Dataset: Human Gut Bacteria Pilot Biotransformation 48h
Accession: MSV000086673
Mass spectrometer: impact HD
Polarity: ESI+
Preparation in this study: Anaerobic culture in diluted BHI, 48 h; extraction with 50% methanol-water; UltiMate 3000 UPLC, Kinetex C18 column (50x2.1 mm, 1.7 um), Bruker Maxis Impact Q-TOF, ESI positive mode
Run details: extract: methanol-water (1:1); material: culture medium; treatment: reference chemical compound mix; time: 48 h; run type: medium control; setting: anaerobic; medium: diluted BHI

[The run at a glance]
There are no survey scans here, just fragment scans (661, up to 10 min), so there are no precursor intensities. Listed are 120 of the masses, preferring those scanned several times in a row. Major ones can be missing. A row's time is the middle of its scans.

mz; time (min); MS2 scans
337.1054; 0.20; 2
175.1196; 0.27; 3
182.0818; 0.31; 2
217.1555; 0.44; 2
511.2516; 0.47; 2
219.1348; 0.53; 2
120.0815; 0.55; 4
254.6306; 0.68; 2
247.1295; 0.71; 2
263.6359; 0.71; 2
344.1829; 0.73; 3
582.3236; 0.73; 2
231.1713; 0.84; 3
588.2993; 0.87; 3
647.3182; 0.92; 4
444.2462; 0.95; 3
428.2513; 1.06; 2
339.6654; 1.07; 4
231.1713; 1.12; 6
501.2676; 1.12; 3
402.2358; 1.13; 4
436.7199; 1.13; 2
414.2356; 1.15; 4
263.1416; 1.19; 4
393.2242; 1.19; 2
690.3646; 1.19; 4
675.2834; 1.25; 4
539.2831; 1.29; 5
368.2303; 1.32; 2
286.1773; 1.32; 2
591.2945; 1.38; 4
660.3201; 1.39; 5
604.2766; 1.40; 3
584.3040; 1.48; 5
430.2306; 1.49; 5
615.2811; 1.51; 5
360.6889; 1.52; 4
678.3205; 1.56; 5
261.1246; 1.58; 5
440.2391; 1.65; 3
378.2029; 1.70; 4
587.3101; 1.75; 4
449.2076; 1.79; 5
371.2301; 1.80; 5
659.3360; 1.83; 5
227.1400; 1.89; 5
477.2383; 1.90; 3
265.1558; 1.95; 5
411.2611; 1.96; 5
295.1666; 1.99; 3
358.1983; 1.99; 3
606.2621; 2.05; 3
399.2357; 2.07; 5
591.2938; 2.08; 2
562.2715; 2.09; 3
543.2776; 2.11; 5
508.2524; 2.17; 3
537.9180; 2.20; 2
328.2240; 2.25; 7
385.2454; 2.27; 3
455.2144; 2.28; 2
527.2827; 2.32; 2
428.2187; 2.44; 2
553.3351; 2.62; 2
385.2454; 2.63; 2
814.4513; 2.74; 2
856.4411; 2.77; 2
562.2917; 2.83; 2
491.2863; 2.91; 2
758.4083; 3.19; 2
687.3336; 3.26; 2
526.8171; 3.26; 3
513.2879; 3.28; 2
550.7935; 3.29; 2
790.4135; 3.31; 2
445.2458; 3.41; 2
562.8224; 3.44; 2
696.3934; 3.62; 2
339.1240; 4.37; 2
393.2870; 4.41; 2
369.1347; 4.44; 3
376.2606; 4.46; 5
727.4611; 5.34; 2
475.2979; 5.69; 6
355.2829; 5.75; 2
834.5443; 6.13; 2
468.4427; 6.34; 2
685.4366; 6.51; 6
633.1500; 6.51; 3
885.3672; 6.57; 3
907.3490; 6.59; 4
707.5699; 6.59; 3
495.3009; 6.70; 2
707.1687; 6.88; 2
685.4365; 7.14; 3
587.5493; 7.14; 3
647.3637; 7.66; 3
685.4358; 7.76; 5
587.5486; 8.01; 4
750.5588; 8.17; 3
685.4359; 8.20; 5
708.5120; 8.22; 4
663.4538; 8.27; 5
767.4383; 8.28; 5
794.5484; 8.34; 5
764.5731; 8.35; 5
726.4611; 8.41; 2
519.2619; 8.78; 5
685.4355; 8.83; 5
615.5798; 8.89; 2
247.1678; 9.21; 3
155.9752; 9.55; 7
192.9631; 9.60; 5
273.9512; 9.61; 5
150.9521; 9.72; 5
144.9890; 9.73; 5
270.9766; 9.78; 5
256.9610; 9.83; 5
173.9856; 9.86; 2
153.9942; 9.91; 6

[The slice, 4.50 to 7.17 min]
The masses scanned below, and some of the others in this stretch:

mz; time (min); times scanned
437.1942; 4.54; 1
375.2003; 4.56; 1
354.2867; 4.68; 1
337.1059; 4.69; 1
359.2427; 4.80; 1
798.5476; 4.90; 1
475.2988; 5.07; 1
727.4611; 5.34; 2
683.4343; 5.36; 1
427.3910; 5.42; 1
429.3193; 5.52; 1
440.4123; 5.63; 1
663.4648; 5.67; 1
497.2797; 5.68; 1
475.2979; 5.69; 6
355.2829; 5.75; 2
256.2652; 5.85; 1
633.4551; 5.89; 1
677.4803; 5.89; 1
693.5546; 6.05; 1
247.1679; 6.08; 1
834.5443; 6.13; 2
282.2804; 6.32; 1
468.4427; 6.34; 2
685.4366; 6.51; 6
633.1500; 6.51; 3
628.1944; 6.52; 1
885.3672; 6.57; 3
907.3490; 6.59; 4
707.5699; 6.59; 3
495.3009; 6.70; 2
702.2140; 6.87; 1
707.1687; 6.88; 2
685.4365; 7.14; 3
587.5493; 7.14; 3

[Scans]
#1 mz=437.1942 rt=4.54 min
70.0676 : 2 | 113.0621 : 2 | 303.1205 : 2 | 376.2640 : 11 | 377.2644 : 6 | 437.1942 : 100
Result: Tentative composition C24H30NaO6+. This scan alone may not settle the call.

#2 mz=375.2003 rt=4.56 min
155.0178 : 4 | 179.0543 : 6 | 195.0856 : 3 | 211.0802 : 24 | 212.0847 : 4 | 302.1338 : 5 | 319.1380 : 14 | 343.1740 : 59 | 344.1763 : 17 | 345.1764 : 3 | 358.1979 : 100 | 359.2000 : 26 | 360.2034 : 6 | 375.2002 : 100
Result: Tentative composition C22H31O3S+. Confidence 0.67.
Candidates for C22H30O3S [M+H]+, with the chance of each:
24% Cc1cc(S(=O)c2cc(C)c(O)c(C(C)(C)C)c2)cc(C(C)(C)C)c1O
23% Cc1cc(O)c(C(C)(C)C)cc1S(=O)c1cc(C(C)(C)C)c(O)cc1C
4% Cc1cc(O)cc(C(C)(C)C)c1S(=O)c1c(C)cc(O)cc1C(C)(C)C
49% not listed
Peaks:
155.0178 = C7H7O2S+
179.0543 = C10H11OS+
211.0802 = C11H15O2S+
319.1380 = C18H23O3S+ (C4H8 lost)
343.1740 = C21H27O2S+ (CH4O lost)
358.1979 = C22H30O2S+•
375.2002 = precursor

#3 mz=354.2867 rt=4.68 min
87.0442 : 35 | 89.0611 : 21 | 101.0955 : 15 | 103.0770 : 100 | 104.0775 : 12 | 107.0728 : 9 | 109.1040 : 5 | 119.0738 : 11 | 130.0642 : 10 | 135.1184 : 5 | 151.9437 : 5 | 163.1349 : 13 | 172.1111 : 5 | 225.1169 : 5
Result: Likely formula C17H36O6 ([M+NH4]+, ion C17H40NO6+). Confidence 0.88. Likely class: Organooxygen compounds. This scan alone may not settle the call.
Candidates for C17H36O6 [M+NH4]+, with the chance of each:
38% CCCCOCCOCCOCOCCOCCOCCCC
62% not listed
Peaks:
87.0442 = C4H7O2+
89.0611 = C4H9O2+
103.0770 = C5H11O2+
135.1184 = C10H15+
163.1349 = C8H19O3+

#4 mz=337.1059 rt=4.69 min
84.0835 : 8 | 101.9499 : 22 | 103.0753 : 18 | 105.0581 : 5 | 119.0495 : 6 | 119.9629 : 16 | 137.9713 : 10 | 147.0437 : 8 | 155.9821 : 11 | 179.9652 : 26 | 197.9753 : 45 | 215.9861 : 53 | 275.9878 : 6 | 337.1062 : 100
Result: Composition C18H18NaO5+; not identified further. This ion alone may not settle the call. Some main peaks are unassigned, so the spectrum may be mixed.

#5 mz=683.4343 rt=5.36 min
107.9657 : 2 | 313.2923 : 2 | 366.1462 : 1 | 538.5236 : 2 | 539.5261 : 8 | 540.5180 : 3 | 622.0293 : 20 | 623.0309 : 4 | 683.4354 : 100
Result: Tentative composition C35H64NaO11+. This ion alone may not settle the call.

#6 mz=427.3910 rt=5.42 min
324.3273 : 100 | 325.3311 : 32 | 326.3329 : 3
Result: Tentatively carboxymethyl-dimethyl-[3-(octadecanoylamino)propyl]azanium, CCCCCCCCCCCCCCCCCC(=O)NCCC[N+](C)(C)CC(=O)[O-] or a related isomer (C25H50N2O3, [M+H]+). Confidence 0.69.
Peaks:
324.3273 = C21H42NO+

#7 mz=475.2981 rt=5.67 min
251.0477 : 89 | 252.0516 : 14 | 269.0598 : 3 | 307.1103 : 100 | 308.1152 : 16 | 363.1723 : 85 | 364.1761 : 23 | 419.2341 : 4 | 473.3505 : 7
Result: Likely formula C28H43O4P ([M+H]+, ion C28H44O4P+). This scan alone may not settle the call. Confidence 0.71.
Candidates for C28H43O4P [M+H]+, with the chance of each:
35% bis(2,4-ditert-butylphenyl) hydrogen phosphate, CC(C)(C)c1ccc(OP(=O)(O)Oc2ccc(C(C)(C)C)cc2C(C)(C)C)c(C(C)(C)C)c1
65% not listed
Peaks:
251.0477 = C12H12O4P+
307.1103 = C16H20O4P+

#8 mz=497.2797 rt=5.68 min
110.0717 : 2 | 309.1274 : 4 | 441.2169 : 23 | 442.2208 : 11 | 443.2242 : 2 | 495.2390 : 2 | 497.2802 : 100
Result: Appears at about the same time as scan 7, and the two masses fit one molecule, C28H43O4P, as [M+H]+ there and [M+Na]+ here. Without that clue: Tentative composition C24H41N4O5S+. This scan alone may not settle the call.

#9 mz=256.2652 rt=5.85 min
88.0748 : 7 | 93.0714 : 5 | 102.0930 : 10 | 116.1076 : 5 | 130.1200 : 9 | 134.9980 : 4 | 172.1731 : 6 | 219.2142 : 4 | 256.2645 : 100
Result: Composition C16H34NO+; not identified further. This scan alone may not settle the call.

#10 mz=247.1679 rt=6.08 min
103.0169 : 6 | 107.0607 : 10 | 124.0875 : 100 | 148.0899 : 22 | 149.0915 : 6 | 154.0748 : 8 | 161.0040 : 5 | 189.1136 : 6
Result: Tentative composition C12H19N6+. Confidence 0.74.
Peaks:
107.0607 = C6H7N2+
124.0875 = C6H10N3+

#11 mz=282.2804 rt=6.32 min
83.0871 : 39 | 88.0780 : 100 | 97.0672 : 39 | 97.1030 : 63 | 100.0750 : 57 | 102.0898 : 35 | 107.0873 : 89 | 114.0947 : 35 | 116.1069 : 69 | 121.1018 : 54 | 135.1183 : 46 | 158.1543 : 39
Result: Composition C18H36NO+; not identified further.

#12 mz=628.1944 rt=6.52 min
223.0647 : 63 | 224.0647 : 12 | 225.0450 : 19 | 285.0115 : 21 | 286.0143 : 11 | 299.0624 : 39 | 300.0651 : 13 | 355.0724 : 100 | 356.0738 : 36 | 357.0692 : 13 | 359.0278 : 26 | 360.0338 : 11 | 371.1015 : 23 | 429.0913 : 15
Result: Reads as siloxane background ion. Confidence 0.95.

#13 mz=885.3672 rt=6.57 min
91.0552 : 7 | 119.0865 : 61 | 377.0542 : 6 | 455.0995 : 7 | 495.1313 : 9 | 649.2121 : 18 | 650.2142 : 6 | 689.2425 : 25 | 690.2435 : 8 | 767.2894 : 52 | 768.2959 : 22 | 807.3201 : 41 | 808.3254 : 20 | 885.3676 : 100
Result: Losses from the precursor: C6H6 to 807.3201. Low-mass fragments fit 119.0865 C9H11+, 91.0552 C7H7+.

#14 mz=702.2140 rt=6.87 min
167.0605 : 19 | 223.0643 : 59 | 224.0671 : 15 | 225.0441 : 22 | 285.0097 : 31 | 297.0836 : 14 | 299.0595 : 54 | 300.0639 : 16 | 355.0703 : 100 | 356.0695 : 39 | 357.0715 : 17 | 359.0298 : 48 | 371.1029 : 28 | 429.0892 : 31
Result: Reads as siloxane background ion. Confidence 0.95.

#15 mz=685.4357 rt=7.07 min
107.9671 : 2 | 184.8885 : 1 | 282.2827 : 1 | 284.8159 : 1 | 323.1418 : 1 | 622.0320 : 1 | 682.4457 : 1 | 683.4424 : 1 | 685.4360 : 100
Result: Reads as siloxane background ion. This scan alone may not settle the call. Confidence 0.83.

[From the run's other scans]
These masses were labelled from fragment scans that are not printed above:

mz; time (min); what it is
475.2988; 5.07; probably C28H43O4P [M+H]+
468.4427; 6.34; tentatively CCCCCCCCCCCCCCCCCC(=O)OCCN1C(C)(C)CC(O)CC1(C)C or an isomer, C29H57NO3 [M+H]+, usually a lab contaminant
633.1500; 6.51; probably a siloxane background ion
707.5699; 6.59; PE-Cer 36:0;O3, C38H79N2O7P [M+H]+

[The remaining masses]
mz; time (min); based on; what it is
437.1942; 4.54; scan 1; tentatively C24H30NaO6+
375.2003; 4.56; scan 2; tentatively C22H31O3S+
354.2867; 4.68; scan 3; probably C17H36O6 [M+NH4]+
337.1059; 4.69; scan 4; probably C18H18NaO5+ (the spectrum may be mixed)
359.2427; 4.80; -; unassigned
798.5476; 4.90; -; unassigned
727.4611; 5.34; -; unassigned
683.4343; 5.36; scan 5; tentatively C35H64NaO11+
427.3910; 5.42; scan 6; tentatively carboxymethyl-dimethyl-[3-(octadecanoylamino)propyl]azanium or an isomer, C25H50N2O3 [M+H]+, usually a lab contaminant
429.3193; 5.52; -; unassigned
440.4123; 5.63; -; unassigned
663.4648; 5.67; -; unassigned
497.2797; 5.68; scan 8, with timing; tentatively C24H41N4O5S+, though it may just be [M+Na]+ of the molecule that gives 475.2979 (C28H43O4P)
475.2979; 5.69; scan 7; probably C28H43O4P [M+H]+
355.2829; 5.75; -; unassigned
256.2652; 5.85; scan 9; probably C16H34NO+
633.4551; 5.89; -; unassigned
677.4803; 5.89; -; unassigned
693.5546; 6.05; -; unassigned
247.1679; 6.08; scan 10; tentatively C12H19N6+
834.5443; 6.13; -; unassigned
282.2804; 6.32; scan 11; probably C18H36NO+
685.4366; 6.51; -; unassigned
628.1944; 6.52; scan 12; probably a siloxane background ion
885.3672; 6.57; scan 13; unassigned
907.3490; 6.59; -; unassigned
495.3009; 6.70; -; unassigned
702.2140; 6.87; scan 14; probably a siloxane background ion
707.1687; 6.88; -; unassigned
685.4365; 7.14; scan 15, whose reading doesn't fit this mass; unassigned
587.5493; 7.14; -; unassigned